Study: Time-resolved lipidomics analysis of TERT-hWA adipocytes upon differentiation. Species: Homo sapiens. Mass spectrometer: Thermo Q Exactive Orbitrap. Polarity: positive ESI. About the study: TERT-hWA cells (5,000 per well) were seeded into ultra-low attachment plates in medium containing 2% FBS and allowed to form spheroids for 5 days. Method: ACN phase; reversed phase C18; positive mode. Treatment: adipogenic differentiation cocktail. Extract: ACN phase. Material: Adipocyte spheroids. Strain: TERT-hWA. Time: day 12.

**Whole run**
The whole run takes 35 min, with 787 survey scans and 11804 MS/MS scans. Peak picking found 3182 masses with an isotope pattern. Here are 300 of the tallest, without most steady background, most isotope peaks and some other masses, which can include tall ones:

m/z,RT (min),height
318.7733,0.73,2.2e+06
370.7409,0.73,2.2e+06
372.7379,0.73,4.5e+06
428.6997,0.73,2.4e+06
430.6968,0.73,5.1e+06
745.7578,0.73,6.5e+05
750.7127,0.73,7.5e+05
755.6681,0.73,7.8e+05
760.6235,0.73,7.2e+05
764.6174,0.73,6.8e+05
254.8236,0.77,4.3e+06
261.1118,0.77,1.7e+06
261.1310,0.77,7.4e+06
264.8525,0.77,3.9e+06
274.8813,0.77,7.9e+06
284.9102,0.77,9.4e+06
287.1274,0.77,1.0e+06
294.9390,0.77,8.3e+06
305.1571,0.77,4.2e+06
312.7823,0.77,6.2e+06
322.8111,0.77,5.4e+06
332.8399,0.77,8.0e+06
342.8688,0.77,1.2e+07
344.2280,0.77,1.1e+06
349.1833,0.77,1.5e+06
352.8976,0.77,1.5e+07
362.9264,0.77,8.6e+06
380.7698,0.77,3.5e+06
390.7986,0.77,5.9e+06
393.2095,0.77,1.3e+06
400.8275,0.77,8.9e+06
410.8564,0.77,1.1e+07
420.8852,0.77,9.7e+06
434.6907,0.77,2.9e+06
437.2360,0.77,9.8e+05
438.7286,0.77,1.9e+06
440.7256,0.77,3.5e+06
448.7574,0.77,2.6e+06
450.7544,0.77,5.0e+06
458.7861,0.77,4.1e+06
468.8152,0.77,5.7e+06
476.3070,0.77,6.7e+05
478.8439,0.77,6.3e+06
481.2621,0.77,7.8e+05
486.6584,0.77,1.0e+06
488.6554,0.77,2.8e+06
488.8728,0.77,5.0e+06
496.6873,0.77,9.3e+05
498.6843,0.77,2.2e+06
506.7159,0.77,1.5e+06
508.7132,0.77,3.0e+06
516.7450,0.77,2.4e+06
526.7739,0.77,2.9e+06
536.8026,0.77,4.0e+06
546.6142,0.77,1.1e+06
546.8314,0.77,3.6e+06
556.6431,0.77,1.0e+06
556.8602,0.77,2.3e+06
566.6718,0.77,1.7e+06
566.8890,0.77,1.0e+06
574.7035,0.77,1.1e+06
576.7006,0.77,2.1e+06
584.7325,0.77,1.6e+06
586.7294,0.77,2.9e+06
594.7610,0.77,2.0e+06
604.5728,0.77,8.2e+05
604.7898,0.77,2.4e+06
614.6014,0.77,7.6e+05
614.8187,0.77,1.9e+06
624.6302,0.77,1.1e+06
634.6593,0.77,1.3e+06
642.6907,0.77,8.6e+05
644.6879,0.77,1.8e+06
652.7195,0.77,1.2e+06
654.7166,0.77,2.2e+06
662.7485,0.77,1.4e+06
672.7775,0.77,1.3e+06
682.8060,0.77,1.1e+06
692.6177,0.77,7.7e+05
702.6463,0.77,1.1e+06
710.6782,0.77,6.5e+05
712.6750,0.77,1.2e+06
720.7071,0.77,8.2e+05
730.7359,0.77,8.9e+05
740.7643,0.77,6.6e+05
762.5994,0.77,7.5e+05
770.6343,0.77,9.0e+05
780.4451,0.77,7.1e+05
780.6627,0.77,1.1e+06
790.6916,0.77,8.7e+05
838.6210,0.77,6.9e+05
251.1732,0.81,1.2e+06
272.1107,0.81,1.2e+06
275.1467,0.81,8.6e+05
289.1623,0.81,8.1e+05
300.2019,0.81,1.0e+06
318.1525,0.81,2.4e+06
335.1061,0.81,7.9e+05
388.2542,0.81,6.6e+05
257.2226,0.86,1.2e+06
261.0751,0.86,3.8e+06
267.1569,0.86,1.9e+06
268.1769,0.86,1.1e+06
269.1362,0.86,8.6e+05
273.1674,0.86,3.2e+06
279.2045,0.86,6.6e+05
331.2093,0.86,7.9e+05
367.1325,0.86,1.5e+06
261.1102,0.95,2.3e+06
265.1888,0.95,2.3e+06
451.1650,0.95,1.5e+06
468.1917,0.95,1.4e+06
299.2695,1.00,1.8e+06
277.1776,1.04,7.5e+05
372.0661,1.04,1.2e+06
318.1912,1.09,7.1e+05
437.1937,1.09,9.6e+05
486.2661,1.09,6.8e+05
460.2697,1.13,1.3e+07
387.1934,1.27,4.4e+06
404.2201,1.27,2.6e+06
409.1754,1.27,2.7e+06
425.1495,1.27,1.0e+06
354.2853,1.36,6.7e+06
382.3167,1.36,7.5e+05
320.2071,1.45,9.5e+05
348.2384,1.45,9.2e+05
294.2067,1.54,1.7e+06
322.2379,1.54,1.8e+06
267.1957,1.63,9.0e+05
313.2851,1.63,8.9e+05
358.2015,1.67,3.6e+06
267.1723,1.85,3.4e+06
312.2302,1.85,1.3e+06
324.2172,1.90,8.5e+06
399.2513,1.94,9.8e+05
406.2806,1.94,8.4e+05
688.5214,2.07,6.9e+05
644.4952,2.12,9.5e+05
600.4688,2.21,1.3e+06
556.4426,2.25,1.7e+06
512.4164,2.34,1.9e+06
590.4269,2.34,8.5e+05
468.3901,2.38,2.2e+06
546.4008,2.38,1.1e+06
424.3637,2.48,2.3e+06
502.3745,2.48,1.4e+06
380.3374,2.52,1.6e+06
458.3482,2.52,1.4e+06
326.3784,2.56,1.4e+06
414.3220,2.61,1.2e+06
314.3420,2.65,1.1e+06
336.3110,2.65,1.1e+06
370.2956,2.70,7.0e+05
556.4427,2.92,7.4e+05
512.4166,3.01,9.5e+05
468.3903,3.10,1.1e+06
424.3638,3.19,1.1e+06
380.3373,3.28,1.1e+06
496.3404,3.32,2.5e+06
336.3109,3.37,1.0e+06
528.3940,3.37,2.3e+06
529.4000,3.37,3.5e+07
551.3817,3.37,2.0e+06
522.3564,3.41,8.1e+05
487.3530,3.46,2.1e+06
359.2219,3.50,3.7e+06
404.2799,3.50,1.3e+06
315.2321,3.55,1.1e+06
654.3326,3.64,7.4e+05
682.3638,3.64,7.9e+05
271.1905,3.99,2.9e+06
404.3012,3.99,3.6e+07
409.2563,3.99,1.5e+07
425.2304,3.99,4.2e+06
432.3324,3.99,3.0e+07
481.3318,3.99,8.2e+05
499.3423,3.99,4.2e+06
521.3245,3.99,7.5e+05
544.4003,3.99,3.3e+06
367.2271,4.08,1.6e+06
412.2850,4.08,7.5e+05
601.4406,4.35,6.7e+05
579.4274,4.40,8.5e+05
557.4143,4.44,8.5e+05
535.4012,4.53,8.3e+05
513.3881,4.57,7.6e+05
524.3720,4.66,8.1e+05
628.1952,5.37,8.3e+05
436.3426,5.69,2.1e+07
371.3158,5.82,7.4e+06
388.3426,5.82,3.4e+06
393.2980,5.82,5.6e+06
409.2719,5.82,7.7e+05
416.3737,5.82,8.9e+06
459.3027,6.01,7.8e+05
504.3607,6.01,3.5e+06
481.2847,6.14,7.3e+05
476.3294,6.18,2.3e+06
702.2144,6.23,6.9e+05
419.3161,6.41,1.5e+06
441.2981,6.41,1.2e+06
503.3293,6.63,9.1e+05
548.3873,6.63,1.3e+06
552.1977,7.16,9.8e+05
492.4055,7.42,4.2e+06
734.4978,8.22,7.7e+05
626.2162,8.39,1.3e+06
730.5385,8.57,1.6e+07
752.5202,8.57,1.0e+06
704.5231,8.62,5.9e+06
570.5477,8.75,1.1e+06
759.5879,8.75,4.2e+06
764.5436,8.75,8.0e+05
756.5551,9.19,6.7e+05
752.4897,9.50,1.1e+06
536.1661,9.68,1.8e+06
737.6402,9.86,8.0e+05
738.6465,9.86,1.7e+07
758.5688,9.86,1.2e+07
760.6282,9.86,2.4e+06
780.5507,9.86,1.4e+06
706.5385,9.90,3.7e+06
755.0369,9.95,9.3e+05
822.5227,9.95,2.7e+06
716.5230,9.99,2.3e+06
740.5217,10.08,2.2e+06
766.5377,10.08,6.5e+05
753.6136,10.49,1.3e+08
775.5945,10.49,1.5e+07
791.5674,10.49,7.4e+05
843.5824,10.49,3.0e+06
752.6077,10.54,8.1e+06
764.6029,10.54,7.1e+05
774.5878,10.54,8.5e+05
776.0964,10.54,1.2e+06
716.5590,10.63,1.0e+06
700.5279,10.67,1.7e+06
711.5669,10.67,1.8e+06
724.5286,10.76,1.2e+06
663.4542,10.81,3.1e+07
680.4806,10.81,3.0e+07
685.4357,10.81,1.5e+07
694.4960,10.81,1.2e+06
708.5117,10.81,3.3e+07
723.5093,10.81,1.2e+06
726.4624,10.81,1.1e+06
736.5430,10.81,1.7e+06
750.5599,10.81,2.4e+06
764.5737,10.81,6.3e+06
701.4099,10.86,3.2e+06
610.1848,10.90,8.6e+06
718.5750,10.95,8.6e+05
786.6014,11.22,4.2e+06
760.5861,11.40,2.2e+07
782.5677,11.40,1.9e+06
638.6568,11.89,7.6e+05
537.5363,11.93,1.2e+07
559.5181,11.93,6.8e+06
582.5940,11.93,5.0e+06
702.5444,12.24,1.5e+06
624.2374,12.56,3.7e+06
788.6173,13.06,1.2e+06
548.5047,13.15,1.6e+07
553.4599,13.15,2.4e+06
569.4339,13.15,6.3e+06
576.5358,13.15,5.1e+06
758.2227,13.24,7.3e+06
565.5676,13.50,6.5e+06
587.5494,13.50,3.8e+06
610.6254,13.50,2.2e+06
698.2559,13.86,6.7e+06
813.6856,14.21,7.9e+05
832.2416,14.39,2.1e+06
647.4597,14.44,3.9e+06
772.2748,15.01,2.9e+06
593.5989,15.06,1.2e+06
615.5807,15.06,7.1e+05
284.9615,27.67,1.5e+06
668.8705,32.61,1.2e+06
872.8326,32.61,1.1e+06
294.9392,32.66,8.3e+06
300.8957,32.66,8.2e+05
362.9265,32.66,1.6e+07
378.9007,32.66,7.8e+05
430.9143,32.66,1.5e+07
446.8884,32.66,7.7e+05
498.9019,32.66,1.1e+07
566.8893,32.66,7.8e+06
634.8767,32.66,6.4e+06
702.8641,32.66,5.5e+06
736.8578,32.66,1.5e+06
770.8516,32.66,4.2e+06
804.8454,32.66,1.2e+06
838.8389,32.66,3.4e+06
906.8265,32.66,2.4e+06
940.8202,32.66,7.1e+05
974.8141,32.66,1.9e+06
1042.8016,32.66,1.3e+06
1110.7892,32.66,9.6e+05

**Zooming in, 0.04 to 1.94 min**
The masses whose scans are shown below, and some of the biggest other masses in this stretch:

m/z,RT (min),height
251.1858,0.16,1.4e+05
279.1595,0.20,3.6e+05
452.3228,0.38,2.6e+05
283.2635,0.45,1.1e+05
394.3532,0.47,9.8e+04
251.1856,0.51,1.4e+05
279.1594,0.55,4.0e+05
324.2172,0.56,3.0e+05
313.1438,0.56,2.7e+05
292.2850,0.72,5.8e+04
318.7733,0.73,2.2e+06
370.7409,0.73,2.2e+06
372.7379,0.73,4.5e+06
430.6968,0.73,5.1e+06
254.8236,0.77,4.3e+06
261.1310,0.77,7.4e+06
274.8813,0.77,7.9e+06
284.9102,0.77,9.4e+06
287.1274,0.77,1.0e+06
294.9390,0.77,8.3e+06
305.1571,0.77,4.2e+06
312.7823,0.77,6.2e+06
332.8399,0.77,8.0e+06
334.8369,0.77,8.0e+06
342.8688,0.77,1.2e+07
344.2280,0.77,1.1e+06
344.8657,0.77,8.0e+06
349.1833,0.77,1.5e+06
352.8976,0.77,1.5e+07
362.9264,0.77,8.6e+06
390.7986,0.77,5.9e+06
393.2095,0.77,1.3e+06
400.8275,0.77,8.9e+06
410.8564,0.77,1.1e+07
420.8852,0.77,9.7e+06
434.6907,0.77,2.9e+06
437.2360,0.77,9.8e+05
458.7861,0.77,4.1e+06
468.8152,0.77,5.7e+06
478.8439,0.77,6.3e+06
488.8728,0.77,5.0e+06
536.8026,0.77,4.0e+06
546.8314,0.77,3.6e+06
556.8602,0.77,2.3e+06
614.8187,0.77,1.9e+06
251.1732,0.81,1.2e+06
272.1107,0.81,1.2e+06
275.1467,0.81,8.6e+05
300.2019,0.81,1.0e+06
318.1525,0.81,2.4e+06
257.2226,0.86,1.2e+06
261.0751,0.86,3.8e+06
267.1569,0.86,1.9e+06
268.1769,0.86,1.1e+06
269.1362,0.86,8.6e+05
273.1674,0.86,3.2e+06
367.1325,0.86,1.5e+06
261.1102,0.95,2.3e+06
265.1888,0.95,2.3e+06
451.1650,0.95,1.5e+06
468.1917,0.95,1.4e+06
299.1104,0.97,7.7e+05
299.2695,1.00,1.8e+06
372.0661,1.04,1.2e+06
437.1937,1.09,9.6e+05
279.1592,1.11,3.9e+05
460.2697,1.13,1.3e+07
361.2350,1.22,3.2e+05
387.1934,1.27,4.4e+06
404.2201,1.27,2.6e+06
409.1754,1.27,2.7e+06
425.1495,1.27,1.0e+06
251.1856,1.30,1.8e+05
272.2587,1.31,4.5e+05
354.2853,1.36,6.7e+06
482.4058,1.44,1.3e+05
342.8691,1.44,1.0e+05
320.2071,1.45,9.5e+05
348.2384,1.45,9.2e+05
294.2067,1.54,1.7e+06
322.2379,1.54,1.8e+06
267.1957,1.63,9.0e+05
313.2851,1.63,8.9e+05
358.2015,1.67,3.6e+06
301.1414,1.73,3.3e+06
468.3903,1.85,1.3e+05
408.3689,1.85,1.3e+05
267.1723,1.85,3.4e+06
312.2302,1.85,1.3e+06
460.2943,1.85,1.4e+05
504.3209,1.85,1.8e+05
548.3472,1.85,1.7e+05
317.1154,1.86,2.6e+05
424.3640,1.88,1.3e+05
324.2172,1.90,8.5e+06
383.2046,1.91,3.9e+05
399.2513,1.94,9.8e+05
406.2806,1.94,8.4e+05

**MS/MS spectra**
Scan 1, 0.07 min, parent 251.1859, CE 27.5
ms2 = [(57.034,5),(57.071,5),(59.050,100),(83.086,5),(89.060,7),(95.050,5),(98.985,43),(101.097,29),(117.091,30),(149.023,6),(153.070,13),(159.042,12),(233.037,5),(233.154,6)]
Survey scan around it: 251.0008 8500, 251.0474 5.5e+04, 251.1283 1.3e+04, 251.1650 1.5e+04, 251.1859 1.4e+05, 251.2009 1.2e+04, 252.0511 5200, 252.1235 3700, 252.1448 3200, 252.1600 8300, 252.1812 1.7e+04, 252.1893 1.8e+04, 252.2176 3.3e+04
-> Ion C12H27O5+, likely [M+H]+ of C12H26O5; structure open. Class: Organooxygen compounds.
Fragment ions:
- 57.034 C3H5O+
- 57.071 C4H9+
- 59.050 C3H7O+
- 83.086 C6H11+
- 89.060 C4H9O2+
- 95.050 C6H7O+
- 101.097 C6H13O+
- 117.091 C6H13O2+
Candidates for C12H26O5 [M+H]+, with the chance of each:
- Tetrapropylene glycol, CC(O)COC(C)COC(C)COC(C)CO (31%)
- 1-[2-[2-(2-hydroxypropoxy)propoxy]propoxy]propan-2-ol, CC(O)COCC(C)OCC(C)OCC(C)O (6%)
- 3-[3-[3-(3-hydroxypropoxy)propoxy]propoxy]propan-1-ol, OCCCOCCCOCCCOCCCO (5%)
- CC(O)COC(C)COCC(C)OCC(C)O (3%)
- none of these (55%)

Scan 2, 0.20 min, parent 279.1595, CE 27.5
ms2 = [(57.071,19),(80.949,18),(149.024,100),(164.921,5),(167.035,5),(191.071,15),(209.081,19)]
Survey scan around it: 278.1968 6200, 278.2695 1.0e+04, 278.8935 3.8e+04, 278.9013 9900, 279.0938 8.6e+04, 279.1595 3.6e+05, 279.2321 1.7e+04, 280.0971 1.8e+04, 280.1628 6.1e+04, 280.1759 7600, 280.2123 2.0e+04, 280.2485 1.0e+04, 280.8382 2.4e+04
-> Ion C16H23O4+, likely [M+H]+ of C16H22O4; structure open.
Fragment ions:
- 57.071 C4H9+
- 149.024 C8H5O3+
- 167.035 C8H7O4+
- 191.071 C11H11O3+
- 209.081 C11H13O4+
Candidates for C16H22O4 [M+H]+, with the chance of each:
- 2-O-pentan-2-yl 1-O-propyl benzene-1,2-dicarboxylate, CCCOC(=O)c1ccccc1C(=O)OC(C)CCC (6%)
- Dibutyl phthalate, CCCCOC(=O)c1ccccc1C(=O)OCCCC (4%)
- Diisobutyl phthalate, CC(C)COC(=O)c1ccccc1C(=O)OCC(C)C (3%)
- none of these (87%)

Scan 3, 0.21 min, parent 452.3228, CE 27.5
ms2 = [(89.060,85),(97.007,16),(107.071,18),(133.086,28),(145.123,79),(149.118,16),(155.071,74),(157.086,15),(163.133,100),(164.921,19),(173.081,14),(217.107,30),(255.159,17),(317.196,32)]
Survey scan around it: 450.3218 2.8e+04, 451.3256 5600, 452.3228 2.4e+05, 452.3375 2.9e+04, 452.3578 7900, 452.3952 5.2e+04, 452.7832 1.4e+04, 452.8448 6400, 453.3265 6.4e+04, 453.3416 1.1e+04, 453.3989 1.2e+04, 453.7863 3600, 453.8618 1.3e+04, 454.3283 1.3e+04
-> [M+NH4]+ of C22H42O8: Bis[2-(2-butoxyethoxy)ethyl] hexandioate, CCCCOCCOCCOC(=O)CCCCC(=O)OCCOCCOCCCC, or an isomer much like it.
Fragment ions:
- 89.060 C4H9O2+
- 107.071 C4H11O3+
- 133.086 C6H13O3+
- 145.123 C8H17O2+
- 149.118 C7H17O3+
- 155.071 C8H11O3+
- 157.086 C8H13O3+
- 163.133 C8H19O3+
- 173.081 C8H13O4+
- 217.107 C10H17O5+
Candidates for C22H42O8 [M+NH4]+, with the chance of each:
- Bis[2-(2-butoxyethoxy)ethyl] hexandioate, CCCCOCCOCCOC(=O)CCCCC(=O)OCCOCCOCCCC (39%)
- none of these (61%)

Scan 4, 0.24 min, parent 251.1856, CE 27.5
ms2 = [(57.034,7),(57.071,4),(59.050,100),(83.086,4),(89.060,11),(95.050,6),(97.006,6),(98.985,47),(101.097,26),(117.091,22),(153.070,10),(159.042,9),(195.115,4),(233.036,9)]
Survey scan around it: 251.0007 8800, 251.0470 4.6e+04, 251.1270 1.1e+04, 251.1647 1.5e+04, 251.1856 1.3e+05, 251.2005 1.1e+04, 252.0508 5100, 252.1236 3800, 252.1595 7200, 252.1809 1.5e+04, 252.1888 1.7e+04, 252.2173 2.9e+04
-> Ion C12H27O5+, likely [M+H]+ of C12H26O5; structure open. Class: Organooxygen compounds.
Fragment ions:
- 57.034 C3H5O+
- 57.071 C4H9+
- 59.050 C3H7O+
- 89.060 C4H9O2+
- 95.050 C6H7O+
- 101.097 C6H13O+
- 117.091 C6H13O2+
Candidates for C12H26O5 [M+H]+, with the chance of each:
- Tetrapropylene glycol, CC(O)COC(C)COC(C)COC(C)CO (31%)
- 1-[2-[2-(2-hydroxypropoxy)propoxy]propoxy]propan-2-ol, CC(O)COCC(C)OCC(C)OCC(C)O (6%)
- 3-[3-[3-(3-hydroxypropoxy)propoxy]propoxy]propan-1-ol, OCCCOCCCOCCCOCCCO (5%)
- CC(O)COC(C)COCC(C)OCC(C)O (3%)
- none of these (55%)

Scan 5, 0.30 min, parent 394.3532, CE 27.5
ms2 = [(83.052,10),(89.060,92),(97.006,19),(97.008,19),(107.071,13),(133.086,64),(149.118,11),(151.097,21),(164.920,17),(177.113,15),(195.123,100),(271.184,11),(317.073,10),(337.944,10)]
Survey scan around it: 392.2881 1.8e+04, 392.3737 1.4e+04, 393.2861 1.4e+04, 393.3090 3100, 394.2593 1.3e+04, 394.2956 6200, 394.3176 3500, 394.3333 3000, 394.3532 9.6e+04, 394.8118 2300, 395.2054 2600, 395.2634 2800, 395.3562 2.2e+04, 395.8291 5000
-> Ion C21H48NO5+, likely [M+NH4]+ of C21H44O5; structure open. Class: Organooxygen compounds.
Fragment ions:
- 107.071 C4H11O3+
- 149.118 C7H17O3+
- 151.097 C6H15O4+
- 195.123 C8H19O5+
Candidates for C21H44O5 [M+NH4]+, with the chance of each:
- 2-[2-[2-(2-tridecoxyethoxy)ethoxy]ethoxy]ethanol, CCCCCCCCCCCCCOCCOCCOCCOCCO (13%)
- 2-[2-[2-(2-tridecan-7-yloxyethoxy)ethoxy]ethoxy]ethanol, CCCCCCC(CCCCCC)OCCOCCOCCOCCO (6%)
- CCCCCCCCCCCC(C)OCCOCCOCCOCCO (in silico) (4%)
- none of these (77%)

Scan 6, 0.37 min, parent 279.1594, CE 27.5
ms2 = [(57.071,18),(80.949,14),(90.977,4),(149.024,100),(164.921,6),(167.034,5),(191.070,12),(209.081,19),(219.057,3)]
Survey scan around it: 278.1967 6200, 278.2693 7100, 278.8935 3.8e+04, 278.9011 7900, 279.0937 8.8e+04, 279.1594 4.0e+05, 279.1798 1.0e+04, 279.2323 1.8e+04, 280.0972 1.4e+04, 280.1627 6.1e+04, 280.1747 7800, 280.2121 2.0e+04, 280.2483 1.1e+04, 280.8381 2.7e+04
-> Ion C16H23O4+, likely [M+H]+ of C16H22O4; structure open. Class: Benzene and substituted derivatives.
Fragment ions:
- 57.071 C4H9+
- 149.024 C8H5O3+
- 167.034 C8H7O4+
- 191.070 C11H11O3+
- 209.081 C11H13O4+
Candidates for C16H22O4 [M+H]+, with the chance of each:
- 2-O-pentan-2-yl 1-O-propyl benzene-1,2-dicarboxylate, CCCOC(=O)c1ccccc1C(=O)OC(C)CCC (6%)
- Dibutyl phthalate, CCCCOC(=O)c1ccccc1C(=O)OCCCC (4%)
- Diisobutyl phthalate, CC(C)COC(=O)c1ccccc1C(=O)OCC(C)C (3%)
- none of these (87%)

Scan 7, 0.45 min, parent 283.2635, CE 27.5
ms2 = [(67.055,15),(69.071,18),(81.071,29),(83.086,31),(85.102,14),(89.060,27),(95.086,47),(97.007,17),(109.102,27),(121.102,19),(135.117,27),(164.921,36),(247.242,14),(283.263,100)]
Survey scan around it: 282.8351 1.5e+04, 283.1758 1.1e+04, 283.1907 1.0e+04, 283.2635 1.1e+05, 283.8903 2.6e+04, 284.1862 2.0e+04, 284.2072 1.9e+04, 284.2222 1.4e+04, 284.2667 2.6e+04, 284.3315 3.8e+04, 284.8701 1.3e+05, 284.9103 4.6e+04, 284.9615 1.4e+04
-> Ion C18H35O2+, likely [M+H]+ of C18H34O2; structure open.
Fragment ions:
- 67.055 C5H7+
- 69.071 C5H9+
- 81.071 C6H9+
- 83.086 C6H11+
- 85.102 C6H13+
- 95.086 C7H11+
- 109.102 C8H13+
- 121.102 C9H13+
- 135.117 C10H15+
- 247.242 C18H31+
- 283.263 C18H35O2+ (precursor)

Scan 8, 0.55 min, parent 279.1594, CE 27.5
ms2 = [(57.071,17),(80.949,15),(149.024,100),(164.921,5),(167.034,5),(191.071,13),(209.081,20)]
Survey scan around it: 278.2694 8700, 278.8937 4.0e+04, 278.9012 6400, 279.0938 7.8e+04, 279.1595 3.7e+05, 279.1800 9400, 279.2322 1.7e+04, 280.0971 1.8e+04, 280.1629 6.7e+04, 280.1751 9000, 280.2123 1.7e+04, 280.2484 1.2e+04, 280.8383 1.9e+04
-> Ion C16H23O4+, likely [M+H]+ of C16H22O4; structure open. Class: Benzene and substituted derivatives.
Fragment ions:
- 57.071 C4H9+
- 149.024 C8H5O3+
- 167.034 C8H7O4+
- 191.071 C11H11O3+
- 209.081 C11H13O4+
Candidates for C16H22O4 [M+H]+, with the chance of each:
- 2-O-pentan-2-yl 1-O-propyl benzene-1,2-dicarboxylate, CCCOC(=O)c1ccccc1C(=O)OC(C)CCC (6%)
- Dibutyl phthalate, CCCCOC(=O)c1ccccc1C(=O)OCCCC (4%)
- Diisobutyl phthalate, CC(C)COC(=O)c1ccccc1C(=O)OCC(C)C (3%)
- none of these (87%)

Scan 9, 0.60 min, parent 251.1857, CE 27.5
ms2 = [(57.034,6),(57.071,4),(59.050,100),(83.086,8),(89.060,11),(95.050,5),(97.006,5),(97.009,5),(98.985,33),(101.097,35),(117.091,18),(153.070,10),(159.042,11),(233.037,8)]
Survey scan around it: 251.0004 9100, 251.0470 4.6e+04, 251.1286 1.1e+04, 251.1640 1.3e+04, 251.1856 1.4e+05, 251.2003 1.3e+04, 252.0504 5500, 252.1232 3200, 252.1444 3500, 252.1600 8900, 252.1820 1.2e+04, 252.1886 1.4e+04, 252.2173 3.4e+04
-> Ion C12H27O5+, likely [M+H]+ of C12H26O5; structure open. Class: Organooxygen compounds.
Fragment ions:
- 57.034 C3H5O+
- 57.071 C4H9+
- 59.050 C3H7O+
- 83.086 C6H11+
- 89.060 C4H9O2+
- 95.050 C6H7O+
- 101.097 C6H13O+
- 117.091 C6H13O2+
Candidates for C12H26O5 [M+H]+, with the chance of each:
- Tetrapropylene glycol, CC(O)COC(C)COC(C)COC(C)CO (31%)
- 1-[2-[2-(2-hydroxypropoxy)propoxy]propoxy]propan-2-ol, CC(O)COCC(C)OCC(C)OCC(C)O (6%)
- 3-[3-[3-(3-hydroxypropoxy)propoxy]propoxy]propan-1-ol, OCCCOCCCOCCCOCCCO (5%)
- CC(O)COC(C)COCC(C)OCC(C)O (3%)
- none of these (55%)

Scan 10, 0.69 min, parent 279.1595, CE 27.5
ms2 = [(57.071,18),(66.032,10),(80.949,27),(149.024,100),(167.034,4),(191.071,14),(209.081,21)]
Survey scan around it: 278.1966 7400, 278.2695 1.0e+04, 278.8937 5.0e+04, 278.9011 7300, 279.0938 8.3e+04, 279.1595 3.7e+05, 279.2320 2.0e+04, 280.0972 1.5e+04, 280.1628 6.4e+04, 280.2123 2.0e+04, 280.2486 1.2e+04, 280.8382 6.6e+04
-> Ion C16H23O4+, likely [M+H]+ of C16H22O4; structure open. Class: Benzene and substituted derivatives.
Fragment ions:
- 57.071 C4H9+
- 149.024 C8H5O3+
- 167.034 C8H7O4+
- 191.071 C11H11O3+
- 209.081 C11H13O4+
Candidates for C16H22O4 [M+H]+, with the chance of each:
- 2-O-pentan-2-yl 1-O-propyl benzene-1,2-dicarboxylate, CCCOC(=O)c1ccccc1C(=O)OC(C)CCC (5%)
- Dibutyl phthalate, CCCCOC(=O)c1ccccc1C(=O)OCCCC (4%)
- Diisobutyl phthalate, CC(C)COC(=O)c1ccccc1C(=O)OCC(C)C (3%)
- none of these (88%)

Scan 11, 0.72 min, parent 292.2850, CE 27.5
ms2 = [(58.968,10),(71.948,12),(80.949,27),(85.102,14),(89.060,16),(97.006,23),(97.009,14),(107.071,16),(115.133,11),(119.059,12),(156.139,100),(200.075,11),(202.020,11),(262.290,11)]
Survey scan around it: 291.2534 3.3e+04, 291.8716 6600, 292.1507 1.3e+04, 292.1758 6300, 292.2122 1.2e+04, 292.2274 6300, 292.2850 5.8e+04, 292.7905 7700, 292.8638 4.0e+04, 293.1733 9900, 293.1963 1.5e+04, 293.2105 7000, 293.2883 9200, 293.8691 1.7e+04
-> Ion formula C16H38NO3+; adduct and structure open. This scan alone may not settle the call. The spectrum may be mixed.
Fragment ions:
- 85.102 C6H13+
- 107.071 C4H11O3+
- 156.139 C9H18NO+

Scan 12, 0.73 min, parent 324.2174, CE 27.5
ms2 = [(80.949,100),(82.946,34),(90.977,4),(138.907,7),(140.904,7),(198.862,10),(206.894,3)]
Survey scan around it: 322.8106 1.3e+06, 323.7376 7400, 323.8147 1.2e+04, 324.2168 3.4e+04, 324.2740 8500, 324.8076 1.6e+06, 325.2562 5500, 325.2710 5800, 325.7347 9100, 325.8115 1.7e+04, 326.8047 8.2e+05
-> Best ion formula, uncertain: C18H30NO4+. Much of the strong signal is not assigned to this ion.

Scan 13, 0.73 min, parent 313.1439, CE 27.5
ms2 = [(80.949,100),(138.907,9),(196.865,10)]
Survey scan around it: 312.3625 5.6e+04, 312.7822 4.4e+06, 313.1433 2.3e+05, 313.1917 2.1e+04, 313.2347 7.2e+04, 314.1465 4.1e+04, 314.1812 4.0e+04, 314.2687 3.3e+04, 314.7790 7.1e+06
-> Ion formula C19H21O4+; adduct and structure open. This scan alone may not settle the call. Much of the strong signal is not assigned to this ion. The spectrum may be mixed.

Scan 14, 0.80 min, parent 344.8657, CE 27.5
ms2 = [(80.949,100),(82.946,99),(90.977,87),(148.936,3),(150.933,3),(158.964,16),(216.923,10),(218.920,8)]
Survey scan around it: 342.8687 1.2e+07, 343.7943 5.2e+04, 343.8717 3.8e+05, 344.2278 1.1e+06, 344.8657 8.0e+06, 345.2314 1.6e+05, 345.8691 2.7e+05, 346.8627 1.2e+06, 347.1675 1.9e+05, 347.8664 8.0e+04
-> Likely inorganic or metal-containing ion.

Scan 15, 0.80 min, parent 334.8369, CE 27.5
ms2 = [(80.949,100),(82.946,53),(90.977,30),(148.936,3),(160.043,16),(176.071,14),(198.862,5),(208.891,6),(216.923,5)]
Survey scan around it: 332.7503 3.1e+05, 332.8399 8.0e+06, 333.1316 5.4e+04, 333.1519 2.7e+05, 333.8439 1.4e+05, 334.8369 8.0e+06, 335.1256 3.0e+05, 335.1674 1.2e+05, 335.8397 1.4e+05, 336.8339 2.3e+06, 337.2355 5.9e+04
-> Likely inorganic or metal-containing ion.

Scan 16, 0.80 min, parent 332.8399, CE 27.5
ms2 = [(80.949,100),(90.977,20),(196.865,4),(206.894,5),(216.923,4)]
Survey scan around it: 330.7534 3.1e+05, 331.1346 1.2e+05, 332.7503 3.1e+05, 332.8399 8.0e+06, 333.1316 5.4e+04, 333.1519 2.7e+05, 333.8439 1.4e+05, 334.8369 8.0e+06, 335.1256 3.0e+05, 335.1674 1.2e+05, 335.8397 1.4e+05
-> Likely inorganic or metal-containing ion.

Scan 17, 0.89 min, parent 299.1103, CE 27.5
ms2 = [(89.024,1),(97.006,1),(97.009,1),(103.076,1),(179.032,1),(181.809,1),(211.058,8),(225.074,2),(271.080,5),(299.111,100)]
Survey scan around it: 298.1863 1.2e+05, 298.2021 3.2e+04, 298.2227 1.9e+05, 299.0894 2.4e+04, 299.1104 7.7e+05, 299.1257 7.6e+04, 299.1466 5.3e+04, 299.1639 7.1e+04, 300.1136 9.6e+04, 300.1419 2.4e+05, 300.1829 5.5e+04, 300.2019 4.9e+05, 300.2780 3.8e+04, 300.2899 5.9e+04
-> Best structure, with high confidence: Triethyl citrate, CCOC(=O)CC(O)(CC(=O)OCC)C(=O)OCC (C12H20O7, [M+Na]+). Class: Carboxylic acids and derivatives.
Fragment ions:
- 89.024 C3H5O3+
- 103.076 C5H11O2+
- 179.032 C7H8NaO4+
- 211.058 C8H12NaO5+
- 225.074 C9H14NaO5+
- 271.080 C10H16NaO7+
- 299.111 C12H20NaO7+ (precursor)
Candidates for C12H20O7 [M+Na]+, with the chance of each:
- Triethyl citrate, CCOC(=O)CC(O)(CC(=O)OCC)C(=O)OCC (91%)
- none of these (9%)

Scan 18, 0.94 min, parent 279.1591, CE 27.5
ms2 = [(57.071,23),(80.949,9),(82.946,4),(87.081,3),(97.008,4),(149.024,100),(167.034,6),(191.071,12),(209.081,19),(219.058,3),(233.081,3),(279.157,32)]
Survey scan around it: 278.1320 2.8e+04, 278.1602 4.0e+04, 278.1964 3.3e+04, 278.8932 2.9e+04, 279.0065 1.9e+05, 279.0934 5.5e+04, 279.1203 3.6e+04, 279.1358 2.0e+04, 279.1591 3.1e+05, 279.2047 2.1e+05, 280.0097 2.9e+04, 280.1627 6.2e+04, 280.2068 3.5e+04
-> Ion C16H23O4+, likely [M+H]+ of C16H22O4; structure open. Class: Benzene and substituted derivatives.
Fragment ions:
- 57.071 C4H9+
- 149.024 C8H5O3+
- 167.034 C8H7O4+
- 191.071 C11H11O3+
- 209.081 C11H13O4+
- 279.157 C16H23O4+ (precursor)
Candidates for C16H22O4 [M+H]+, with the chance of each:
- 2-O-pentan-2-yl 1-O-propyl benzene-1,2-dicarboxylate, CCCOC(=O)c1ccccc1C(=O)OC(C)CCC (5%)
- Dibutyl phthalate, CCCCOC(=O)c1ccccc1C(=O)OCCCC (4%)
- Diisobutyl phthalate, CC(C)COC(=O)c1ccccc1C(=O)OCC(C)C (3%)
- none of these (88%)

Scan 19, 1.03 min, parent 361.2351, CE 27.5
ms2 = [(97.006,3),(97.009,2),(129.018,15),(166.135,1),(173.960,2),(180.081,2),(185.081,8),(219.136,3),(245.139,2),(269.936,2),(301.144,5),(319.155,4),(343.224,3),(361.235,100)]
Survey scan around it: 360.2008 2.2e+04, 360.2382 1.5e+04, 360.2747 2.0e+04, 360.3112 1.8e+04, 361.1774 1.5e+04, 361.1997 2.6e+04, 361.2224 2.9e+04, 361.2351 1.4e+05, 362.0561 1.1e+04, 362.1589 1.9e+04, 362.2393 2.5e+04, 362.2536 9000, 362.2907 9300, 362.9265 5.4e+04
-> Ion formula C20H34NaO4+; adduct and structure open. Another ion of the same compound would help confirm this.
Fragment ions:
- 129.018 C5H5O4+
- 185.081 C9H13O4+
- 219.136 C12H20NaO2+
- 343.224 C20H32NaO3+
- 361.235 C20H34NaO4+ (precursor)

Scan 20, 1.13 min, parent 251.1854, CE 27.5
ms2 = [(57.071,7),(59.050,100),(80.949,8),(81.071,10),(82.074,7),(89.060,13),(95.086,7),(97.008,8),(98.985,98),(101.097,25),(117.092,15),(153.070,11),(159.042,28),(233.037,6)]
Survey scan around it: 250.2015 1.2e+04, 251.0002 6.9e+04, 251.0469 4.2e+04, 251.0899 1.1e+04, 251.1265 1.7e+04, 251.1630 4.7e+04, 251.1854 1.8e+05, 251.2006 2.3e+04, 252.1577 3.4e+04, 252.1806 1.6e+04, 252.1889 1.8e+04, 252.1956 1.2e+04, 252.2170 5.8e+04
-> Ion C12H27O5+, likely [M+H]+ of C12H26O5; structure open. Class: Organooxygen compounds.
Fragment ions:
- 57.071 C4H9+
- 59.050 C3H7O+
- 81.071 C6H9+
- 89.060 C4H9O2+
- 95.086 C7H11+
- 101.097 C6H13O+
- 117.092 C6H13O2+
Candidates for C12H26O5 [M+H]+, with the chance of each:
- Tetrapropylene glycol, CC(O)COC(C)COC(C)COC(C)CO (31%)
- 1-[2-[2-(2-hydroxypropoxy)propoxy]propoxy]propan-2-ol, CC(O)COCC(C)OCC(C)OCC(C)O (6%)
- 3-[3-[3-(3-hydroxypropoxy)propoxy]propoxy]propan-1-ol, OCCCOCCCOCCCOCCCO (5%)
- CC(O)COC(C)COCC(C)OCC(C)O (3%)
- none of these (55%)

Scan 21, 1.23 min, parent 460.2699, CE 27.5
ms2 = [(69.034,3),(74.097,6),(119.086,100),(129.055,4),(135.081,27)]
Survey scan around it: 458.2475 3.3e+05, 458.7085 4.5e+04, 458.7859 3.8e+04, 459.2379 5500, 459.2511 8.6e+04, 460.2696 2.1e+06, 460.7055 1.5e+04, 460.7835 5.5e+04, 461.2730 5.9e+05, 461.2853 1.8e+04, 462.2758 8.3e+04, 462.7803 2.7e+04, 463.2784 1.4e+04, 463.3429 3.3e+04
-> The ion is best explained as C26H38NO6+.
Fragment ions:
- 74.097 C4H12N+
- 119.086 C9H11+
- 135.081 C9H11O+

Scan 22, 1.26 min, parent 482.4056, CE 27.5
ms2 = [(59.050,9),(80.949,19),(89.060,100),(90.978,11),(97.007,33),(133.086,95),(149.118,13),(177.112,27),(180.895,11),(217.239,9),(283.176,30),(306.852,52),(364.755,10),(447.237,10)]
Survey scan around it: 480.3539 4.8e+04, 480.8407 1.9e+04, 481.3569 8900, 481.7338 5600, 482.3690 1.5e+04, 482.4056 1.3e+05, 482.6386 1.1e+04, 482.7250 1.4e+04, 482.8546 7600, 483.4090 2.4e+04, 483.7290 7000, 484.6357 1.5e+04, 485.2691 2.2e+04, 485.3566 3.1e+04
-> Ion C25H56NO7+, likely [M+NH4]+ of C25H52O7; structure open.
Fragment ions:
- 59.050 C3H7O+
- 149.118 C7H17O3+
- 283.176 C12H27O7+
Candidates for C25H52O7 [M+NH4]+, with the chance of each:
- CCCCCCCCCCCCCOCCOCCOCCOCCOCCOCCO (29%)
- CC(C)CCCCCCCCCCOCCOCCOCCOCCOCCOCCO (4%)
- CCCCCCCCCCCC(C)OCCOCCOCCOCCOCCOCCO (in silico) (4%)
- none of these (63%)

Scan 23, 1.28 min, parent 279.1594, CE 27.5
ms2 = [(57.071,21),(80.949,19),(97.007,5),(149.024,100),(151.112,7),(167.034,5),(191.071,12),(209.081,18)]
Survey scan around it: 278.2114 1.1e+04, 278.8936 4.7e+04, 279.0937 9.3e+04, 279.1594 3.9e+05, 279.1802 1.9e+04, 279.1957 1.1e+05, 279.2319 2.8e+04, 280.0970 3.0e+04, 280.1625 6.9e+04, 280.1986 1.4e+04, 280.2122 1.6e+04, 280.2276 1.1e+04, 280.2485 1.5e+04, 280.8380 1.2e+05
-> Ion C16H23O4+, likely [M+H]+ of C16H22O4; structure open. Class: Benzene and substituted derivatives.
Fragment ions:
- 57.071 C4H9+
- 149.024 C8H5O3+
- 151.112 C10H15O+
- 167.034 C8H7O4+
- 191.071 C11H11O3+
- 209.081 C11H13O4+
Candidates for C16H22O4 [M+H]+, with the chance of each:
- 2-O-pentan-2-yl 1-O-propyl benzene-1,2-dicarboxylate, CCCOC(=O)c1ccccc1C(=O)OC(C)CCC (5%)
- Dibutyl phthalate, CCCCOC(=O)c1ccccc1C(=O)OCCCC (4%)
- Diisobutyl phthalate, CC(C)COC(=O)c1ccccc1C(=O)OCC(C)C (3%)
- none of these (88%)

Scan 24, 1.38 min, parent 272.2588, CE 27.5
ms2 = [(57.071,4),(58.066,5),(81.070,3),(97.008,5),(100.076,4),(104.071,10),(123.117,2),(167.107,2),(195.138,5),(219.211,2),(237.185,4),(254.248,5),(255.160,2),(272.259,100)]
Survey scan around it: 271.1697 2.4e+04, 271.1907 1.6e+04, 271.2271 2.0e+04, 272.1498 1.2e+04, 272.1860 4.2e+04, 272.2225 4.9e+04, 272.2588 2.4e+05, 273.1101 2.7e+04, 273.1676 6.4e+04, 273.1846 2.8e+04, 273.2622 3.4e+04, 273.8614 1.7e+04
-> Ion formula C16H34NO2+; adduct and structure open.
Fragment ions:
- 57.071 C4H9+
- 58.066 C3H8N+
- 81.070 C6H9+
- 100.076 C5H10NO+
- 104.071 C4H10NO2+
- 123.117 C9H15+
- 219.211 C16H27+
- 254.248 C16H32NO+
- 272.259 C16H34NO2+ (precursor)
Candidates, with the chance of each:
- 2-(Dodecyldimethylammonio)acetate, CCCCCCCCCCCC[N+](C)(C)CC(=O)[O-] as [M+H]+ (21%)
- Dodecyl methacrylate, C=C(C)C(=O)OCCCCCCCCCCCC as [M+NH4]+ (6%)
- 3-dehydrohexadecasphinganine, CCCCCCCCCCCCCC(=O)C(N)CO as [M+H]+ (3%)
- none of these (70%)

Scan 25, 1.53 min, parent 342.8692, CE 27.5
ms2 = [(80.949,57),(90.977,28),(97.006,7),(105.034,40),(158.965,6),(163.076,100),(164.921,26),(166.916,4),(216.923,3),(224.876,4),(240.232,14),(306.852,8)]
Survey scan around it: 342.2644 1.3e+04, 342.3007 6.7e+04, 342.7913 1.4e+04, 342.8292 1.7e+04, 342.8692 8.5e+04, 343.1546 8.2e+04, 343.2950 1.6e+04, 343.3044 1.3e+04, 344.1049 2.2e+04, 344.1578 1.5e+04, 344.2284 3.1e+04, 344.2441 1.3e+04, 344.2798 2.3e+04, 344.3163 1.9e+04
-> Probably not a sample metabolite as such: salt cluster ion, C3H3O6Cl2Na6+. The spectrum may be mixed.

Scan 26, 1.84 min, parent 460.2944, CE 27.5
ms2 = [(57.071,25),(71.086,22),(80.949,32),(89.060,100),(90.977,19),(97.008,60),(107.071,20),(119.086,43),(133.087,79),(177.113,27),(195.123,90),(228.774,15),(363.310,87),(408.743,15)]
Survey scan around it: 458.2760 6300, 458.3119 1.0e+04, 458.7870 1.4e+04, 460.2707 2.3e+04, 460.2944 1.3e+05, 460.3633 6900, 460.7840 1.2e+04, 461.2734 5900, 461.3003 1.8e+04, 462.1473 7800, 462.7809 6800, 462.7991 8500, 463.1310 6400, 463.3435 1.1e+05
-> Best ion formula, uncertain: C20H46NO8S+.
Fragment ions:
- 57.071 C4H9+
- 71.086 C5H11+
- 89.060 C4H9O2+
- 107.071 C4H11O3+
- 119.086 C9H11+
- 133.087 C6H13O3+
- 177.113 C8H17O4+
- 195.123 C8H19O5+
Candidates for C20H42O8S [M+NH4]+, with the chance of each:
- CCCCCCCCCCCCOCCOCCOCCOCCOS(=O)(=O)O (44%)
- none of these (56%)

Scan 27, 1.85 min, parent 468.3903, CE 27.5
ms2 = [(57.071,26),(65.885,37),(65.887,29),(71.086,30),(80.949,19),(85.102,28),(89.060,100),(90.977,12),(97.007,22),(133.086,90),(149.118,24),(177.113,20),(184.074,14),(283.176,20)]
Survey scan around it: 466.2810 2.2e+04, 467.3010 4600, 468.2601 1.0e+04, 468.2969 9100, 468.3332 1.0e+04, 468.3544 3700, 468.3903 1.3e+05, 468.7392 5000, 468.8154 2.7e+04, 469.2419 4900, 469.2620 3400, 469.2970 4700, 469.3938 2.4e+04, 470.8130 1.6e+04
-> Ion C24H54NO7+, likely [M+NH4]+ of C24H50O7; structure open. Class: Organooxygen compounds.
Fragment ions:
- 57.071 C4H9+
- 71.086 C5H11+
- 85.102 C6H13+
- 149.118 C7H17O3+
- 283.176 C12H27O7+
Candidates for C24H50O7 [M+NH4]+, with the chance of each:
- Hexaethylene glycol monododecyl ether, CCCCCCCCCCCCOCCOCCOCCOCCOCCOCCO (18%)
- none of these (82%)

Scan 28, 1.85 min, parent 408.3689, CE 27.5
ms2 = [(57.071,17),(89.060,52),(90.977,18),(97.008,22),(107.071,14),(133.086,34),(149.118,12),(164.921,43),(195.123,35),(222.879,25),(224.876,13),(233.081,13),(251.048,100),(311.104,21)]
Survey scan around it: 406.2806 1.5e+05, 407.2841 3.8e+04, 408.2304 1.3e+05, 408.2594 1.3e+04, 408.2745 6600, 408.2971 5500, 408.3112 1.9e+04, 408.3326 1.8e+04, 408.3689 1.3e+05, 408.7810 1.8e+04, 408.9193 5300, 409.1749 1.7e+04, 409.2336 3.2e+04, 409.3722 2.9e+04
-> Best ion formula, uncertain: C22H50NO5+. The call may need more than this one scan. Much of the strong signal is not assigned to this ion. The spectrum may be mixed.

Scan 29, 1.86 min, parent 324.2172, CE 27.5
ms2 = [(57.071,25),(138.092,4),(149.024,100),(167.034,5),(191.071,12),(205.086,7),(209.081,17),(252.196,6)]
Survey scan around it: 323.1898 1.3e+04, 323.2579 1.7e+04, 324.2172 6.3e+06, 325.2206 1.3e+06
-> Ion C18H30NO4+, likely [M+NH4]+ of C18H26O4; structure open.
Fragment ions:
- 57.071 C4H9+
- 149.024 C8H5O3+
- 167.034 C8H7O4+
- 209.081 C11H13O4+
- 252.196 C15H26NO2+
Candidates for C18H26O4 [M+NH4]+, with the chance of each:
- 2-O-heptyl 1-O-propyl benzene-1,2-dicarboxylate, CCCCCCCOC(=O)c1ccccc1C(=O)OCCC (16%)
- CCCOC(=O)c1ccccc1C(=O)OC(C(C)C)C(C)C (6%)
- 4-O-heptyl 1-O-propyl benzene-1,4-dicarboxylate, CCCCCCCOC(=O)c1ccc(C(=O)OCCC)cc1 (5%)
- 3-O-heptyl 1-O-propyl benzene-1,3-dicarboxylate, CCCCCCCOC(=O)c1cccc(C(=O)OCCC)c1 (3%)
- none of these (70%)

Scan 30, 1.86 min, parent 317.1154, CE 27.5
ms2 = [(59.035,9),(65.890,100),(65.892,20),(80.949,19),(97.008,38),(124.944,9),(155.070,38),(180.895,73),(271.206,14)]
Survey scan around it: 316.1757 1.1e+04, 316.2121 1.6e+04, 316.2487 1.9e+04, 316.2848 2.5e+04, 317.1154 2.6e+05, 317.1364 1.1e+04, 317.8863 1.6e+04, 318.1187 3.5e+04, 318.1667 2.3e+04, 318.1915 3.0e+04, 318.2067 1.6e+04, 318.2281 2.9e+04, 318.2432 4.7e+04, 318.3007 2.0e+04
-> Ion formula C16H22KO4+; adduct and structure open. Another ion of the same compound would help confirm this. Much of the strong signal is not assigned to this ion.

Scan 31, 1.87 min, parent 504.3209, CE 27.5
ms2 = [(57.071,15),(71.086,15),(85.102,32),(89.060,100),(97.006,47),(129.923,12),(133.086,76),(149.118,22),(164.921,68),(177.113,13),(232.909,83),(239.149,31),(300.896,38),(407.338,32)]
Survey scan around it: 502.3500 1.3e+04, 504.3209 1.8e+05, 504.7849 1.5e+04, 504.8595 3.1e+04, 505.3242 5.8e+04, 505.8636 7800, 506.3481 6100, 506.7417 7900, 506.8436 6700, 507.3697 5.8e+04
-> [M+NH4]+ of C22H46O9S; a weak lead is C12-alkyl-5-ethoxy-sulfate, CCCCCCCCCCCCOCCOCCOCCOCCOCCOS(=O)(=O)O or something close to it.
Fragment ions:
- 57.071 C4H9+
- 71.086 C5H11+
- 85.102 C6H13+
- 89.060 C4H9O2+
- 133.086 C6H13O3+
- 149.118 C7H17O3+
- 177.113 C8H17O4+
- 239.149 C10H23O6+
- 407.338 C22H47O6+

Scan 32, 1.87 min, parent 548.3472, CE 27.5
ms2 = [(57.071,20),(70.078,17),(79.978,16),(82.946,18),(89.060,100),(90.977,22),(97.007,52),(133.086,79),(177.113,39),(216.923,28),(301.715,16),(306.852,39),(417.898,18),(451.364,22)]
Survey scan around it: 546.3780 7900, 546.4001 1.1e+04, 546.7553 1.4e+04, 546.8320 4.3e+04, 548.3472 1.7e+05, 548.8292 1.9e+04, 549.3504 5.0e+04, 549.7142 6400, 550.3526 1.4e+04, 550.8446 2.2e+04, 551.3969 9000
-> [M+NH4]+ of C24H50O10S; a weak lead is CCCCCCCCCCCCOCCOCCOCCOCCOCCOCCOS(=O)(=O)O or something close to it. Class: Organic sulfuric acids and derivatives. This scan alone may not settle the call.
Fragment ions:
- 57.071 C4H9+
- 89.060 C4H9O2+
- 133.086 C6H13O3+
- 177.113 C8H17O4+
- 451.364 C24H51O7+

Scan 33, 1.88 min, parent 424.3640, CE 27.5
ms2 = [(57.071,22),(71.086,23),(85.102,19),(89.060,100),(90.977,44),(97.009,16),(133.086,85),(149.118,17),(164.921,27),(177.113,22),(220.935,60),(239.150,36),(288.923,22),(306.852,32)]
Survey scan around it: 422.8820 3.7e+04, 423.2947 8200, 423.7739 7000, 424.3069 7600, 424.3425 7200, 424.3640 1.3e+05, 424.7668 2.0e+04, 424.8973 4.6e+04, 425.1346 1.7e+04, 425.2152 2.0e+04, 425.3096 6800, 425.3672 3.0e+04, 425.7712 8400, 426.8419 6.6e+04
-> [M+NH4]+ of C22H46O6; a weak lead is Laureth-5, CCCCCCCCCCCCOCCOCCOCCOCCOCCO or something close to it. Class: Organooxygen compounds.
Fragment ions:
- 57.071 C4H9+
- 71.086 C5H11+
- 85.102 C6H13+
- 149.118 C7H17O3+
- 239.150 C10H23O6+

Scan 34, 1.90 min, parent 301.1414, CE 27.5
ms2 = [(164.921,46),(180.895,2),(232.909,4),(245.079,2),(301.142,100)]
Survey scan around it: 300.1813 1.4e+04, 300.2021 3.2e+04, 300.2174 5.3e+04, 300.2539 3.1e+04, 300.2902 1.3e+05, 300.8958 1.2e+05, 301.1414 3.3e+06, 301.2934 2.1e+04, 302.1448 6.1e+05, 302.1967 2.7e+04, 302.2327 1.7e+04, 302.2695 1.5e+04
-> Ion formula C16H22NaO4+; adduct and structure open. Another ion of the same compound would help confirm this.

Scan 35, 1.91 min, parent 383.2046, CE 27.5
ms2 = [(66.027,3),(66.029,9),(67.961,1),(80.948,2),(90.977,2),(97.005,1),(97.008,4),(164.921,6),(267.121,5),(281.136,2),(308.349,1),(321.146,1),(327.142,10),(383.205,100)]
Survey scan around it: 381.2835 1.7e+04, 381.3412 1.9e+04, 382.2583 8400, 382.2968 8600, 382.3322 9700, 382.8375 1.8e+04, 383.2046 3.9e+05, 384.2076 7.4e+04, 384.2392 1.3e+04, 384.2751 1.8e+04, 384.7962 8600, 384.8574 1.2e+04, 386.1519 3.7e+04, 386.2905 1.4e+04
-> [M+Na]+ of C18H32O7; a weak lead is Tributyl citrate, CCCCOC(=O)CC(O)(CC(=O)OCCCC)C(=O)OCCCC or something close to it.

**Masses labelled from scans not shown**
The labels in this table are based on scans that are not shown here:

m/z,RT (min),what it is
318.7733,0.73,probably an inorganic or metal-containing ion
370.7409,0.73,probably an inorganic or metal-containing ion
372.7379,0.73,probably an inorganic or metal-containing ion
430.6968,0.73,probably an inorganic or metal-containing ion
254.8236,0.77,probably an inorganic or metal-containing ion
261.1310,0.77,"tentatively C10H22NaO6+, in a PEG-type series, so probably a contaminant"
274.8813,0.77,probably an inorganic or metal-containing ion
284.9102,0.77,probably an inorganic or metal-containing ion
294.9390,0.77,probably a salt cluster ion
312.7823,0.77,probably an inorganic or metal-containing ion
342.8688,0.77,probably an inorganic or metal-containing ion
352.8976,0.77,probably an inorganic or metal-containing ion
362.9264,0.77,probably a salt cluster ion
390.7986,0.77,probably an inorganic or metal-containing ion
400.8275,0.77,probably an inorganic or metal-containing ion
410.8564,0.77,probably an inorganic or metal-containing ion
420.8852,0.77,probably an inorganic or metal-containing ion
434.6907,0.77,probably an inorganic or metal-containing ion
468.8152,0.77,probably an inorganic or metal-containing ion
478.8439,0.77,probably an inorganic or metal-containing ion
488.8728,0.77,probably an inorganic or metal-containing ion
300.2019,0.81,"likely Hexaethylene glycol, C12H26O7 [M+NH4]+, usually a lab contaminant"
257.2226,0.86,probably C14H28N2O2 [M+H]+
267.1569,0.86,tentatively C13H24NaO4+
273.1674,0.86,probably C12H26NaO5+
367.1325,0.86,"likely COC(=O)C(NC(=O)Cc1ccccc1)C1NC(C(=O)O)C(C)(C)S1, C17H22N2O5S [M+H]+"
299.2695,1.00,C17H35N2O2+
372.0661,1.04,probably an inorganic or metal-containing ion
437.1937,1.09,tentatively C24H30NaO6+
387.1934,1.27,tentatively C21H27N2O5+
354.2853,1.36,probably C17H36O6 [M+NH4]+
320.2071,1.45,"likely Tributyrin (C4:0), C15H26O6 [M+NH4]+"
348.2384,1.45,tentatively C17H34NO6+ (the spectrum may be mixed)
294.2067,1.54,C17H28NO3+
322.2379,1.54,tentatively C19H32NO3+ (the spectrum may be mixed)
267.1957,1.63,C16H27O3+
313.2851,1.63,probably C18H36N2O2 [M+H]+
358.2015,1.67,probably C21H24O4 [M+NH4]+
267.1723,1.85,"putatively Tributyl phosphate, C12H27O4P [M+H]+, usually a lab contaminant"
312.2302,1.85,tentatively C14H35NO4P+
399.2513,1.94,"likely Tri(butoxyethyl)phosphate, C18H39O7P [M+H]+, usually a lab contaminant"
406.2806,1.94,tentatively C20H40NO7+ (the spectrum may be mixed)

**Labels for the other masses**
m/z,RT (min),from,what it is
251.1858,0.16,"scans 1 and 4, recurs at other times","probably C12H26O5 [M+H]+ (perhaps background, or a peak's tail)"
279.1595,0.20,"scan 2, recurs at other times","probably C16H22O4 [M+H]+ (perhaps background, or a peak's tail)"
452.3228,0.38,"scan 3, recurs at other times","Bis[2-(2-butoxyethoxy)ethyl] hexandioate or an isomer, C22H42O8 [M+NH4]+, usually a lab contaminant (perhaps background, or a peak's tail)"
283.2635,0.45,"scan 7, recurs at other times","probably C18H34O2 [M+H]+ (perhaps background, or a peak's tail)"
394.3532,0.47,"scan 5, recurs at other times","probably C21H44O5 [M+NH4]+ (perhaps background, or a peak's tail)"
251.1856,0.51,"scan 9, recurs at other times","probably C12H26O5 [M+H]+ (perhaps background, or a peak's tail)"
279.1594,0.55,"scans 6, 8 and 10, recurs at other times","probably C16H22O4 [M+H]+ (perhaps background, or a peak's tail)"
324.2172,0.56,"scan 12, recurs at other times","tentatively C18H30NO4+ (the spectrum may be mixed) (perhaps background, or a peak's tail)"
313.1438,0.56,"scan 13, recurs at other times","probably C19H21O4+ (the spectrum may be mixed) (perhaps background, or a peak's tail)"
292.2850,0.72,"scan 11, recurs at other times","probably C16H38NO3+ (the spectrum may be mixed) (perhaps background, or a peak's tail)"
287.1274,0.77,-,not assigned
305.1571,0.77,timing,"probably [M+Na]+ of the molecule that gives 300.2019 (likely Hexaethylene glycol), usually a lab contaminant"
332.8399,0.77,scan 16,probably an inorganic or metal-containing ion
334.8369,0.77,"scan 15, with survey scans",probably an isotope peak of 332.8399
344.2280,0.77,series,"probably a PEG-type polymer or detergent, in a series 44.026 Da apart in neutral mass"
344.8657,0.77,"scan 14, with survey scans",probably an isotope peak of 342.8688
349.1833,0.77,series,"probably a PEG-type polymer or detergent, in a series 44.026 Da apart in neutral mass"
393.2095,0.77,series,"probably a PEG-type polymer or detergent, in a series 44.026 Da apart in neutral mass"
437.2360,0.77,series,"probably a PEG-type polymer or detergent, in a series 44.026 Da apart in neutral mass"
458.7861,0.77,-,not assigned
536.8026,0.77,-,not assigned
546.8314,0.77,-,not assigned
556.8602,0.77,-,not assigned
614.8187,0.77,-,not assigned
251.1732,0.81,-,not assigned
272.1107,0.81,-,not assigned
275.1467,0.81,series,"probably a PEG-type polymer or detergent, in a series 44.026 Da apart in neutral mass"
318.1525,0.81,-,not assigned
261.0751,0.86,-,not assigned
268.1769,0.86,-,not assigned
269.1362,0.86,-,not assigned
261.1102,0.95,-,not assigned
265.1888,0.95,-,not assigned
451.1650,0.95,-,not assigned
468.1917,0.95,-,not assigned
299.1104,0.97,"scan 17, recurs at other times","Triethyl citrate, C12H20O7 [M+Na]+, usually a lab contaminant (perhaps background, or a peak's tail)"
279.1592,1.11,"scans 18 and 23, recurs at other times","probably C16H22O4 [M+H]+ (perhaps background, or a peak's tail)"
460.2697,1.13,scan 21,C26H38NO6+
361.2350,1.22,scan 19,probably C20H34NaO4+
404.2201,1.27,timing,probably [M+NH4]+ of the molecule that gives 387.1934 (tentatively C21H26N2O5)
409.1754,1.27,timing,probably [M+Na]+ of the molecule that gives 387.1934 (tentatively C21H26N2O5)
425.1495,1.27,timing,probably [M+K]+ of the molecule that gives 387.1934 (tentatively C21H26N2O5)
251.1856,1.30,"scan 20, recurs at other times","probably C12H26O5 [M+H]+ (perhaps background, or a peak's tail)"
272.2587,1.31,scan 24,C16H34NO2+
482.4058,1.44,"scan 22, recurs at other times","probably C25H52O7 [M+NH4]+ (perhaps background, or a peak's tail)"
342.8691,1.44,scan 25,probably a salt cluster ion
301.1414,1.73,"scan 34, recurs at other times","probably C16H22NaO4+ (perhaps background, or a peak's tail)"
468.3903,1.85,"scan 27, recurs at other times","probably C24H50O7 [M+NH4]+ (perhaps background, or a peak's tail)"
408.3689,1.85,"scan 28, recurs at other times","tentatively C22H50NO5+ (the spectrum may be mixed) (perhaps background, or a peak's tail)"
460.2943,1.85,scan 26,tentatively C20H46NO8S+
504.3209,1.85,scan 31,"tentatively C12-alkyl-5-ethoxy-sulfate or an isomer, C22H46O9S [M+NH4]+, usually a lab contaminant"
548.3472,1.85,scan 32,"tentatively CCCCCCCCCCCCOCCOCCOCCOCCOCCOCCOS(=O)(=O)O or an isomer, C24H50O10S [M+NH4]+, usually a lab contaminant"
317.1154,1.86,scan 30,probably C16H22KO4+ (the spectrum may be mixed)
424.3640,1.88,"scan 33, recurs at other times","tentatively Laureth-5 or an isomer, C22H46O6 [M+NH4]+, usually a lab contaminant (perhaps background, or a peak's tail)"
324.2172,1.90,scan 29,probably C18H26O4 [M+NH4]+
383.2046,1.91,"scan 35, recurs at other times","tentatively Tributyl citrate or an isomer, C18H32O7 [M+Na]+, usually a lab contaminant (perhaps background, or a peak's tail)"

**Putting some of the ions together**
- At 0.81 min, 2 masses probably come from one molecule, likely Hexaethylene glycol (C12H26O7), usually a lab contaminant: 300.2019 [M+NH4]+ and 305.1571 [M+Na]+.
- At 1.27 min, 4 masses probably come from one molecule, C21H26N2O5: 387.1934 [M+H]+, 409.1754 [M+Na]+, 404.2201 [M+NH4]+ and 425.1495 [M+K]+.